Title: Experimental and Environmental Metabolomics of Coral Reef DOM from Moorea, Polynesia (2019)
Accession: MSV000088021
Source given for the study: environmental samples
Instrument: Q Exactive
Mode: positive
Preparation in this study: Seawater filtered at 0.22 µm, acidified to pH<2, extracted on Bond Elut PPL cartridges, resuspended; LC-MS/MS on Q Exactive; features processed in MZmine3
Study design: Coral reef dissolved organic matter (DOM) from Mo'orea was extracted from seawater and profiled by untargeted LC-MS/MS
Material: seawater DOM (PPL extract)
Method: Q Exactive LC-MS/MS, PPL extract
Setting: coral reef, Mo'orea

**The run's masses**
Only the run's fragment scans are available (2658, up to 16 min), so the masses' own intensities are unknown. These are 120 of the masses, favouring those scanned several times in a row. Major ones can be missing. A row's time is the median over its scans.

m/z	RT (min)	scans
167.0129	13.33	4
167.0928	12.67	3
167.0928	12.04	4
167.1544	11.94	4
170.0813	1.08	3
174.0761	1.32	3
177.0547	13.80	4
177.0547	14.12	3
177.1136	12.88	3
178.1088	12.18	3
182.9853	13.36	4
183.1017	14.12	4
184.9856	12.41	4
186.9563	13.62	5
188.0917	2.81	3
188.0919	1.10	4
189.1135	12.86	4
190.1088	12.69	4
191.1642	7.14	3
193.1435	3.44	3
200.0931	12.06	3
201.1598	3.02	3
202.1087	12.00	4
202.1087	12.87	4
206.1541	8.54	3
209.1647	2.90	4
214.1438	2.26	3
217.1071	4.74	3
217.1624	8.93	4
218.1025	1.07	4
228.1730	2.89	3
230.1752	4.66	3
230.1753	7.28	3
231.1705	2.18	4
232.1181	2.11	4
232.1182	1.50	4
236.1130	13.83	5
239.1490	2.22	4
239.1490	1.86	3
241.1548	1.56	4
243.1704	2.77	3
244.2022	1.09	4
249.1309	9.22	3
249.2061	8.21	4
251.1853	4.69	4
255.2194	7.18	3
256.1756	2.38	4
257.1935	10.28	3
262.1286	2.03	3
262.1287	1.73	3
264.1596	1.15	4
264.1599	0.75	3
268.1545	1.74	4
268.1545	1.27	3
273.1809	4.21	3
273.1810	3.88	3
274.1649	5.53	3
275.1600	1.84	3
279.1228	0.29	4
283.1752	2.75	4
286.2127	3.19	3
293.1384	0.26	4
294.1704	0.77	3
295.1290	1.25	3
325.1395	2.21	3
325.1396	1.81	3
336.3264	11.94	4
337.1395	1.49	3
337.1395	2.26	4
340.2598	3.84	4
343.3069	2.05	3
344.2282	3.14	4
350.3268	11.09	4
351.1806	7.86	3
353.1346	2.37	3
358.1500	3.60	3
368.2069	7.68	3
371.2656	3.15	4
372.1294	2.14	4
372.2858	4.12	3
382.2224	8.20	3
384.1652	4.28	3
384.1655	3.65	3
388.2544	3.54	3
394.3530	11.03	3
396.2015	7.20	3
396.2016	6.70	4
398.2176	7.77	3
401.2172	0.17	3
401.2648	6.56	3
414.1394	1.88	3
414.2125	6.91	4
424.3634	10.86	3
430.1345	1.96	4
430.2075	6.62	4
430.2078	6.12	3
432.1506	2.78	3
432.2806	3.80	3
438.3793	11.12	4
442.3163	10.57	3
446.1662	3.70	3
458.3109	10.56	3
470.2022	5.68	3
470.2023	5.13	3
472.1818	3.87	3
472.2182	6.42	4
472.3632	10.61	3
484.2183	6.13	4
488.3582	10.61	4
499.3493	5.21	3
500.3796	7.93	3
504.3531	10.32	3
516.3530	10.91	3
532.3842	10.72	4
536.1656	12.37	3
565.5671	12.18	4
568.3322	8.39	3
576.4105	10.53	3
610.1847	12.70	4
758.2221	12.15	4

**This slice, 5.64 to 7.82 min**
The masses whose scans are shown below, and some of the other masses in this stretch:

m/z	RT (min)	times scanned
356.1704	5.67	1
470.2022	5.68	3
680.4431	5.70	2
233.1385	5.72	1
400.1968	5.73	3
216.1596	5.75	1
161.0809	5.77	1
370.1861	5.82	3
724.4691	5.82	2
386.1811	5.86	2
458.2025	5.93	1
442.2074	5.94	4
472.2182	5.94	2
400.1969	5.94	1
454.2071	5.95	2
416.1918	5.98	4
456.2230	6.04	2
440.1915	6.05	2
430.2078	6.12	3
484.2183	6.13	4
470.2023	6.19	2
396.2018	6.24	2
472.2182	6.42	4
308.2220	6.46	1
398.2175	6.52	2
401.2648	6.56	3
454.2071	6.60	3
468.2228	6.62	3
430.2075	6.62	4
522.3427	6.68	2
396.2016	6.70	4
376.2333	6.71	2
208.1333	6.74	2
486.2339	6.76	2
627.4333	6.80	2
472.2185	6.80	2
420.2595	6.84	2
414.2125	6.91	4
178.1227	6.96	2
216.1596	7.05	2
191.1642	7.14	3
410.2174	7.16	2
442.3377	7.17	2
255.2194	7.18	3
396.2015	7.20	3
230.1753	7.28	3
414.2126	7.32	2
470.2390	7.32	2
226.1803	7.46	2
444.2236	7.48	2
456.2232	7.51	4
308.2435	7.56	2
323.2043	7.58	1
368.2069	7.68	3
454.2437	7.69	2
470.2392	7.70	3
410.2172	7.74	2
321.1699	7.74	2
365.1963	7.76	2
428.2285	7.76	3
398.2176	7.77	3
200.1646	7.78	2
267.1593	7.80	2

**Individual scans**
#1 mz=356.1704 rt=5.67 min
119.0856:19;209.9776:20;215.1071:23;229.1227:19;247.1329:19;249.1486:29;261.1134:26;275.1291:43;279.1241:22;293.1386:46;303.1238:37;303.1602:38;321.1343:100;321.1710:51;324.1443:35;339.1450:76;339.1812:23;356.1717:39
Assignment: Composition C17H26NO7+; not identified further. (p = 1.00).
Fragment ions: 356.1717: C17H26NO7+ precursor | 339.1450: C17H23O7+ (loss of NH3) | 324.1443: C16H22NO6+ (loss of CH4O) | 321.1343: C17H21O6+ (loss of H2O + NH3) | 303.1238: C17H19O5+ (loss of 2 H2O + NH3) | 293.1386: C16H21O5+ (loss of CH5NO2) | 249.1486: C15H21O3+ | 247.1329: C15H19O3+ | 229.1227: C15H17O2+ | 215.1071: C14H15O2+ | 119.0856: C9H11+

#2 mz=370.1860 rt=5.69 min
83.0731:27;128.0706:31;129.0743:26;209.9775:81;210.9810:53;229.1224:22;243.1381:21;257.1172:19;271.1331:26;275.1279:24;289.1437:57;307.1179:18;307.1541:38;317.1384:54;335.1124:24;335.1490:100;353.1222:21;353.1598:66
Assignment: Composition C18H28NO7+; not identified further. (p = 1.00).
Fragment ions: 353.1598: C18H25O7+ (loss of NH3) | 335.1490: C18H23O6+ (loss of H2O + NH3) | 317.1384: C18H21O5+ (loss of 2 H2O + NH3) | 307.1541: C17H23O5+ (loss of CH5NO2) | 307.1179: C16H19O6+ | 289.1437: C17H21O4+ | 275.1279: C16H19O4+ | 271.1331: C17H19O3+ | 257.1172: C16H17O3+ | 243.1381: C16H19O2+ | 229.1224: C15H17O2+

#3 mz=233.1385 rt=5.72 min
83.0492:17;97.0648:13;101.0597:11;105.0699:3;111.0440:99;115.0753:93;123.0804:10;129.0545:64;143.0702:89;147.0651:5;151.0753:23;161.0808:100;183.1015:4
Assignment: Ion C11H21O5+, likely [M+H]+ of C11H20O5; structure open. (p = 0.99). Class: Hydroxy acids and derivatives.
Fragment ions: 183.1015: C10H15O3+ | 161.0808: C7H13O4+ (loss of C4H8O) | 151.0753: C9H11O2+ | 147.0651: C6H11O4+ (loss of C5H10O) | 143.0702: C7H11O3+ (loss of C4H10O2) | 129.0545: C6H9O3+ | 123.0804: C8H11O+ | 115.0753: C6H11O2+ | 111.0440: C6H7O2+ | 101.0597: C5H9O2+ | 97.0648: C6H9O+ | 83.0492: C5H7O+
Chance of each structure for C11H20O5 [M+H]+: 6-O-(4-hydroxybutyl) 1-O-methyl hexanedioate, COC(=O)CCCCC(=O)OCCCCO 15% | 7-(4-hydroxybutoxy)-7-oxoheptanoic acid, O=C(O)CCCCCC(=O)OCCCCO 9% | 7-(3-hydroxybutoxy)-7-oxoheptanoic acid, CC(O)CCOC(=O)CCCCCC(=O)O 4% | not listed 72%

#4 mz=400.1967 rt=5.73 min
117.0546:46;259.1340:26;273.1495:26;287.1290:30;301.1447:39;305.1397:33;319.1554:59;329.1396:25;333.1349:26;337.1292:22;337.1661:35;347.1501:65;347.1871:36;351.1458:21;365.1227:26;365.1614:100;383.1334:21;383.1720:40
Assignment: Ion C19H30NO8+, likely [M+NH4]+ of C19H26O8; structure open. (p = 0.97).
Fragment ions: 347.1501: C19H23O6+ (loss of 2 H2O + NH3) | 337.1292: C17H21O7+ | 329.1396: C19H21O5+ | 301.1447: C18H21O4+ | 287.1290: C17H19O4+ | 273.1495: C17H21O3+ | 259.1340: C16H19O3+ | 117.0546: C5H9O3+

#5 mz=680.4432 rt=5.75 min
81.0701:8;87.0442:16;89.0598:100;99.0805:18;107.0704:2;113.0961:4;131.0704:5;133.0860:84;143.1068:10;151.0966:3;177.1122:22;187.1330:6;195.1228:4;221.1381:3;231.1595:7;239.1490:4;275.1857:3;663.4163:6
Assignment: [M+NH4]+ of C30H62O15; a weak lead is OCCOCCOCCOCCOCCOCCOCCCCOCCOCCOCCOCCOCCOCCOCCO or something close to it. (p = 0.52).
Fragment ions: 663.4163: C30H63O15+ (loss of NH3) | 231.1595: C12H23O4+ | 195.1228: C8H19O5+ | 187.1330: C10H19O3+ | 177.1122: C8H17O4+ | 143.1068: C8H15O2+ | 133.0860: C6H13O3+ | 131.0704: C6H11O3+ | 113.0961: C7H13O+ | 99.0805: C6H11O+ | 89.0598: C4H9O2+ | 87.0442: C4H7O2+ | 81.0701: C6H9+

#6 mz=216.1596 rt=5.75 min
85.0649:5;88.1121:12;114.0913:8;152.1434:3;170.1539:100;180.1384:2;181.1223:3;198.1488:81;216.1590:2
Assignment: Ion C11H22NO3+, likely [M+H]+ of C11H21NO3; structure open. (p = 1.00).
Fragment ions: 216.1590: C11H22NO3+ precursor | 198.1488: C11H20NO2+ (loss of H2O) | 170.1539: C10H20NO+ (loss of CH2O2) | 114.0913: C6H12NO+ | 88.1121: C5H14N+ | 85.0649: C5H9O+
Chance of each structure for C11H21NO3 [M+H]+: 6-oxo-6-(pentylamino)hexanoic acid, CCCCCNC(=O)CCCCC(=O)O 39% | 6-(3-methylbutylamino)-6-oxohexanoic acid, CC(C)CCNC(=O)CCCCC(=O)O 19% | 6-(2-methylbutylamino)-6-oxohexanoic acid, CCC(C)CNC(=O)CCCCC(=O)O 9% | not listed 33%

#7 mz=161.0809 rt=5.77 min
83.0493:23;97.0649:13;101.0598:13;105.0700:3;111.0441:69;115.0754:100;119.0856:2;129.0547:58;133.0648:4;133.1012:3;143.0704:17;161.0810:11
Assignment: Composition C7H13O4+; not identified further. (p = 1.00).
Fragment ions: 161.0810: C7H13O4+ precursor | 143.0704: C7H11O3+ (loss of H2O) | 129.0547: C6H9O3+ (loss of CH4O) | 115.0754: C6H11O2+ (loss of CH2O2) | 111.0441: C6H7O2+ | 101.0598: C5H9O2+ (loss of C2H4O2) | 97.0649: C6H9O+ (loss of CH2O2 + H2O) | 83.0493: C5H7O+ (loss of C2H6O3)

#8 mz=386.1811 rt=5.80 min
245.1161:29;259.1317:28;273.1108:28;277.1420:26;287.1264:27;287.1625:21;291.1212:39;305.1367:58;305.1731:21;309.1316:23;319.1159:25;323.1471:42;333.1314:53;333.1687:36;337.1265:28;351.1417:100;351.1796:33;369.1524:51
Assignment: Composition C18H28NO8+; not identified further. A better scan would help confirm this.

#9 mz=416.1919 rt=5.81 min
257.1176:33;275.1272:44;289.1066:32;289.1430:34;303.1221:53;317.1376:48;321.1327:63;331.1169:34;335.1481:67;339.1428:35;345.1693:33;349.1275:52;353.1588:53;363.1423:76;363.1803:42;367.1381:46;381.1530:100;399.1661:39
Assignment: Ion C19H30NO9+, likely [M+NH4]+ of C19H26O9; structure open. (p = 0.95).
Fragment ions: 399.1661: C19H27O9+ (loss of NH3) | 367.1381: C18H23O8+ | 353.1588: C18H25O7+ (loss of CH5NO2) | 349.1275: C18H21O7+ | 335.1481: C18H23O6+ | 331.1169: C18H19O6+ | 321.1327: C17H21O6+ | 317.1376: C18H21O5+ | 303.1221: C17H19O5+ | 289.1430: C17H21O4+ | 289.1066: C16H17O5+ | 275.1272: C16H19O4+ | 257.1176: C16H17O3+

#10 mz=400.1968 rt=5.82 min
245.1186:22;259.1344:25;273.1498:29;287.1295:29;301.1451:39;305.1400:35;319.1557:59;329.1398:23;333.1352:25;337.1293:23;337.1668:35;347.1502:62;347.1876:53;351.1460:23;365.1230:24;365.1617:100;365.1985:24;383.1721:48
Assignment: Ion C19H30NO8+, likely [M+NH4]+ of C19H26O8; structure open.

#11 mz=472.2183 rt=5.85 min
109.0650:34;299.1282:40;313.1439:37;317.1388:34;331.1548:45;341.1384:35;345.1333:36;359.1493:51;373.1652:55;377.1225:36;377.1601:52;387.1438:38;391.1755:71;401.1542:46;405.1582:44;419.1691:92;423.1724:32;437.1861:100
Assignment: Composition C22H34NO10+; not identified further. (p = 0.99).
Fragment ions: 419.1691: C22H27O8+ (loss of 2 H2O + NH3) | 391.1755: C21H27O7+ | 387.1438: C21H23O7+ | 377.1601: C20H25O7+ | 377.1225: C19H21O8+ | 373.1652: C21H25O6+ | 359.1493: C20H23O6+ | 345.1333: C19H21O6+ | 341.1384: C20H21O5+ | 331.1548: C19H23O5+ | 313.1439: C19H21O4+ | 109.0650: C7H9O+

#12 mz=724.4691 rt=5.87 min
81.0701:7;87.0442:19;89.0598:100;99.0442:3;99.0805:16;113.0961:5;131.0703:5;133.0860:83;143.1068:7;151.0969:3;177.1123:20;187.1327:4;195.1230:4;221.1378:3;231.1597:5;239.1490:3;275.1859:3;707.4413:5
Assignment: Ion formula probably C32H70NO16+. (p = 0.59).
Fragment ions: 707.4413: C32H67O16+ (loss of NH3) | 231.1597: C12H23O4+ | 187.1327: C10H19O3+ | 177.1123: C8H17O4+ | 143.1068: C8H15O2+ | 133.0860: C6H13O3+ | 131.0703: C6H11O3+ | 113.0961: C7H13O+ | 99.0805: C6H11O+ | 89.0598: C4H9O2+ | 87.0442: C4H7O2+ | 81.0701: C6H9+
Chance of each structure for C32H66O16 [M+NH4]+: OCCOCCOCCOCCOCCOCCOCCOCCCCOCCOCCOCCOCCOCCOCCOCCO (in silico) 11% | CCOCCOCCOCCOCCOCCOCCOCCOCCOCCOCCOCCOCCOCCOCCOCCO 4% | not listed 85%

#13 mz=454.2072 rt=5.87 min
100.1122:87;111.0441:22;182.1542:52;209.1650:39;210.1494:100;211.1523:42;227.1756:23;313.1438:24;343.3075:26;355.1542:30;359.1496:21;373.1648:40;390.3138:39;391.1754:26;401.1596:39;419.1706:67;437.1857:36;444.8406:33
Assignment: Ion formula probably C22H32NO9+. (p = 0.84).
Fragment ions: 419.1706: C22H27O8+ (loss of H2O + NH3) | 401.1596: C22H25O7+ (loss of 2 H2O + NH3) | 391.1754: C21H27O7+ (loss of CH5NO2) | 373.1648: C21H25O6+ | 359.1496: C20H23O6+ | 355.1542: C21H23O5+ | 313.1438: C19H21O4+ | 210.1494: C12H20NO2+ | 182.1542: C11H20NO+ | 111.0441: C6H7O2+

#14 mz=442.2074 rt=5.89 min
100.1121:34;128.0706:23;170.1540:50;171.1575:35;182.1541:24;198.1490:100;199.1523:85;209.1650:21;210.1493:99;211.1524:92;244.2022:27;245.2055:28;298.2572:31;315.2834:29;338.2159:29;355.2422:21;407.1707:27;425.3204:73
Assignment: Composition C21H32NO9+; not identified further. A better scan would help confirm this.

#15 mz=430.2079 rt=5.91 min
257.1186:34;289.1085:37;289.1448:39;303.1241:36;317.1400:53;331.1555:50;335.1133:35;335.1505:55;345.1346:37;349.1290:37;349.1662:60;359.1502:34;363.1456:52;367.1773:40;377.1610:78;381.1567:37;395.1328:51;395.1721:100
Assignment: Ion C20H32NO9+, likely [M+NH4]+ of C20H28O9; structure open.

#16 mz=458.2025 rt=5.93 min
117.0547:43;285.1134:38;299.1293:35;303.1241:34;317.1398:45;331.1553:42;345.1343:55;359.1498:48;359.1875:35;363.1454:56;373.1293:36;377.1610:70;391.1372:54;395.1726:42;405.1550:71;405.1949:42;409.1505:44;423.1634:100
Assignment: Ion C21H32NO10+, likely [M+NH4]+ of C21H28O10; structure open. (p = 0.96).
Fragment ions: 409.1505: C20H25O9+ | 405.1550: C21H25O8+ (loss of 2 H2O + NH3) | 377.1610: C20H25O7+ | 373.1293: C20H21O7+ | 363.1454: C19H23O7+ | 359.1498: C20H23O6+ | 345.1343: C19H21O6+ | 331.1553: C19H23O5+ | 117.0547: C5H9O3+

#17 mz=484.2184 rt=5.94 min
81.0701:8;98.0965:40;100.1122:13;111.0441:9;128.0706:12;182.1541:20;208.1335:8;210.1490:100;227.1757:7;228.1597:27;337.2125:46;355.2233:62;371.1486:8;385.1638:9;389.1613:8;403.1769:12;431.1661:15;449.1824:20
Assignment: Composition C23H34NO10+; not identified further. A better scan would help confirm this. (p = 0.96).
Fragment ions: 449.1824: C23H29O9+ (loss of H2O + NH3) | 385.1638: C22H25O6+ | 371.1486: C21H23O6+ | 228.1597: C12H22NO3+ | 210.1490: C12H20NO2+ | 208.1335: C12H18NO2+ | 182.1541: C11H20NO+ | 111.0441: C6H7O2+ | 81.0701: C6H9+

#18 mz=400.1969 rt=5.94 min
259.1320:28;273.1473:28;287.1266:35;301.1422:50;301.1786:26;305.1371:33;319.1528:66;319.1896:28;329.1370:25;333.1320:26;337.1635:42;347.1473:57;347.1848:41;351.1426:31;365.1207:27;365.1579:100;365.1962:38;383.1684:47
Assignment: Composition C19H30NO8+; not identified further. A better scan would help confirm this.

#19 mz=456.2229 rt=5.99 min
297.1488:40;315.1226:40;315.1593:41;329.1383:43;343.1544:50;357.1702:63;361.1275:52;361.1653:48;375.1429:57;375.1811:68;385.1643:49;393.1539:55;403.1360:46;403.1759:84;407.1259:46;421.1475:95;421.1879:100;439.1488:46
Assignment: Ion C22H34NO9+, likely [M+NH4]+ of C22H30O9; structure open. (p = 0.94).
Fragment ions: 403.1759: C22H27O7+ (loss of 2 H2O + NH3) | 393.1539: C20H25O8+ | 385.1643: C22H25O6+ | 375.1811: C21H27O6+ | 361.1653: C20H25O6+ | 361.1275: C19H21O7+ | 357.1702: C21H25O5+ | 343.1544: C20H23O5+ | 329.1383: C19H21O5+ | 315.1593: C19H23O4+ | 297.1488: C19H21O3+

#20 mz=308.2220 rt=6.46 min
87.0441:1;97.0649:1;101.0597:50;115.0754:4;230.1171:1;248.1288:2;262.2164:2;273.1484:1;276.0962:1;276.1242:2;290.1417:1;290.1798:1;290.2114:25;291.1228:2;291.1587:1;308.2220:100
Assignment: Ion C18H30NO3+, likely [M+H]+ of C18H29NO3; structure open. (p = 0.87).
Fragment ions: 308.2220: C18H30NO3+ precursor | 290.2114: C18H28NO2+ (loss of H2O) | 262.2164: C17H28NO+ (loss of CH2O2) | 115.0754: C6H11O2+ | 101.0597: C5H9O2+

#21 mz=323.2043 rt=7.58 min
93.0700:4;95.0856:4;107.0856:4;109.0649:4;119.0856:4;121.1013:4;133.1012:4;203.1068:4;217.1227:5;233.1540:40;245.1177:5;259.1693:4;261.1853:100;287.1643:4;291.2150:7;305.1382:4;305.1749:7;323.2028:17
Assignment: Ranked ion formulas (unconfirmed): C19H31O2S+ 0.55. Assuming C19H31O2S+: fragments: 261.1853 C17H25O2+, 233.1540 C15H21O2+, 217.1227 C14H17O2+, 203.1068 C13H15O2+, 133.1012 C10H13+, 121.1013 C9H13+, 119.0856 C9H11+, 107.0856 C8H11+.

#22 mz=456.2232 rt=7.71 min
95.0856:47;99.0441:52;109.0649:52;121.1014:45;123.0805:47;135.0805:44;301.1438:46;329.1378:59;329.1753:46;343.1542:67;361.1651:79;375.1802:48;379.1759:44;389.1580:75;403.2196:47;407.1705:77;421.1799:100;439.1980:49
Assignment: Composition C22H34NO9+; not identified further. (p = 1.00).
Fragment ions: 439.1980: C22H31O9+ (loss of NH3) | 407.1705: C21H27O8+ | 403.2196: C19H33NO8+• | 379.1759: C20H27O7+ (loss of C2H7NO2) | 375.1802: C21H27O6+ | 361.1651: C20H25O6+ | 343.1542: C20H23O5+ | 329.1753: C20H25O4+ | 329.1378: C19H21O5+ | 135.0805: C9H11O+ | 123.0805: C8H11O+ | 121.1014: C9H13+ | 109.0649: C7H9O+ | 99.0441: C5H7O2+ | 95.0856: C7H11+

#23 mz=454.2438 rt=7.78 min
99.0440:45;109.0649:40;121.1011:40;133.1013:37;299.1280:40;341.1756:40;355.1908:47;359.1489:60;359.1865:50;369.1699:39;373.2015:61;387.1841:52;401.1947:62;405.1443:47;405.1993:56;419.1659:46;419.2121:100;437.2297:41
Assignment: Ion C23H36NO8+, likely [M+NH4]+ of C23H32O8; structure open. (p = 0.97).
Fragment ions: 373.2015: C22H29O5+ | 369.1699: C22H25O5+ | 359.1865: C21H27O5+ | 359.1489: C20H23O6+ | 355.1908: C22H27O4+ | 341.1756: C21H25O4+ | 133.1013: C10H13+ | 121.1011: C9H13+ | 109.0649: C7H9O+ | 99.0440: C5H7O2+

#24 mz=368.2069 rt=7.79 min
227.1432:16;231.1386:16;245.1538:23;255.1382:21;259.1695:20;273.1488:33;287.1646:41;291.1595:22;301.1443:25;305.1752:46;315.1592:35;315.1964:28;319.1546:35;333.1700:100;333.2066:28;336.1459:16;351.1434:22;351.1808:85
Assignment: Ion C19H30NO6+, likely [M+NH4]+ of C19H26O6; structure open. (p = 0.97).
Fragment ions: 351.1808: C19H27O6+ (loss of NH3) | 333.1700: C19H25O5+ (loss of H2O + NH3) | 319.1546: C18H23O5+ | 315.1592: C19H23O4+ (loss of 2 H2O + NH3) | 305.1752: C18H25O4+ (loss of CH5NO2) | 301.1443: C18H21O4+ | 291.1595: C17H23O4+ (loss of C2H7NO2) | 287.1646: C18H23O3+ | 273.1488: C17H21O3+ | 259.1695: C17H23O2+ | 255.1382: C17H19O2+ | 245.1538: C16H21O2+ | 231.1386: C15H19O2+ | 227.1432: C16H19O+

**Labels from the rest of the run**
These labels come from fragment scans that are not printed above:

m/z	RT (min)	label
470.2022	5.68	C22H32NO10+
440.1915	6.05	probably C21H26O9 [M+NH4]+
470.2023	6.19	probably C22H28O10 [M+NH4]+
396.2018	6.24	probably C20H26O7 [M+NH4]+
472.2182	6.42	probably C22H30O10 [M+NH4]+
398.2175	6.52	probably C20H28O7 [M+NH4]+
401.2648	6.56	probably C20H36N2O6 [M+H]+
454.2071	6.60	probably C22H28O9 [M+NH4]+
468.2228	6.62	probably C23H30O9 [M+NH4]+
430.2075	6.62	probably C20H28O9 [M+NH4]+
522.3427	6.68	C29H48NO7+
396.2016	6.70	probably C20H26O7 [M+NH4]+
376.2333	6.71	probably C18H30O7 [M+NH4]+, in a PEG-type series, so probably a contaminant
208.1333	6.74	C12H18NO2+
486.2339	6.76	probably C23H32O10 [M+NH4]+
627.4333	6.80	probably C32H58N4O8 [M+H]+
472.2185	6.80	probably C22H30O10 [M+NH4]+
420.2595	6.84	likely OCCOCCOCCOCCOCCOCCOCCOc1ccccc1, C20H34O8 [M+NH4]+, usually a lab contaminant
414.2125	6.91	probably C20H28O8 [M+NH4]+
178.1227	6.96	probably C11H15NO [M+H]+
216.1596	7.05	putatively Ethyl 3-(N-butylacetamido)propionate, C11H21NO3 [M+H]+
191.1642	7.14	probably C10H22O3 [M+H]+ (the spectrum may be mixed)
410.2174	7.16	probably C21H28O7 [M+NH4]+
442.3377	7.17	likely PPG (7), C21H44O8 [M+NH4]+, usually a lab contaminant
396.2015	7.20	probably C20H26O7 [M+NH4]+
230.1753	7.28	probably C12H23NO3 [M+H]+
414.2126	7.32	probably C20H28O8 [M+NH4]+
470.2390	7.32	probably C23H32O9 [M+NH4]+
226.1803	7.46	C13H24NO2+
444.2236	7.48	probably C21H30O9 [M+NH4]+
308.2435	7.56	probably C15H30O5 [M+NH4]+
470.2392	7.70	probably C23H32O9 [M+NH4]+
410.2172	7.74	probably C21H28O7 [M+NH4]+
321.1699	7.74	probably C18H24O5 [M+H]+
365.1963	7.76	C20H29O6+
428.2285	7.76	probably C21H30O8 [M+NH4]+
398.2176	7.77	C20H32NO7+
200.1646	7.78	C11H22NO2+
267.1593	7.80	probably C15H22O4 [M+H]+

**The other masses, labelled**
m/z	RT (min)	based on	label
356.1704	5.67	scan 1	C17H26NO7+
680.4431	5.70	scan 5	tentatively OCCOCCOCCOCCOCCOCCOCCCCOCCOCCOCCOCCOCCOCCOCCO or an isomer, C30H62O15 [M+NH4]+, usually a lab contaminant
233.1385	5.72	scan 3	probably C11H20O5 [M+H]+
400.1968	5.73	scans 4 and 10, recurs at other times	probably C19H26O8 [M+NH4]+ (perhaps background, or a peak's tail)
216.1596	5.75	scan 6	probably C11H21NO3 [M+H]+
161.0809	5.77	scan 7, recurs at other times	C7H13O4+ (perhaps background, or a peak's tail)
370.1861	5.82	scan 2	C18H28NO7+
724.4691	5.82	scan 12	tentatively C32H70NO16+, in a PEG-type series, so probably a contaminant
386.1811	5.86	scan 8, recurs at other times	probably C18H28NO8+ (perhaps background, or a peak's tail)
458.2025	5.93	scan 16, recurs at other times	probably C21H28O10 [M+NH4]+ (perhaps background, or a peak's tail)
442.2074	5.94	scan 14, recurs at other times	probably C21H32NO9+ (perhaps background, or a peak's tail)
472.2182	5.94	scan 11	C22H34NO10+
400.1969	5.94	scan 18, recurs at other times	probably C19H30NO8+ (perhaps background, or a peak's tail)
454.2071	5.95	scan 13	tentatively C22H32NO9+
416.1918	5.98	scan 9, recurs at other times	probably C19H26O9 [M+NH4]+ (perhaps background, or a peak's tail)
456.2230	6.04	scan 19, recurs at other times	probably C22H30O9 [M+NH4]+ (perhaps background, or a peak's tail)
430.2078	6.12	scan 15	probably C20H28O9 [M+NH4]+
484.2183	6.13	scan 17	probably C23H34NO10+
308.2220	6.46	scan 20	probably C18H29NO3 [M+H]+
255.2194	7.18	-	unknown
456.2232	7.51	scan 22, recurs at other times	C22H34NO9+ (perhaps background, or a peak's tail)
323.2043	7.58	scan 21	unknown
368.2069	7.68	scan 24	probably C19H26O6 [M+NH4]+
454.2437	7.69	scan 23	probably C23H32O8 [M+NH4]+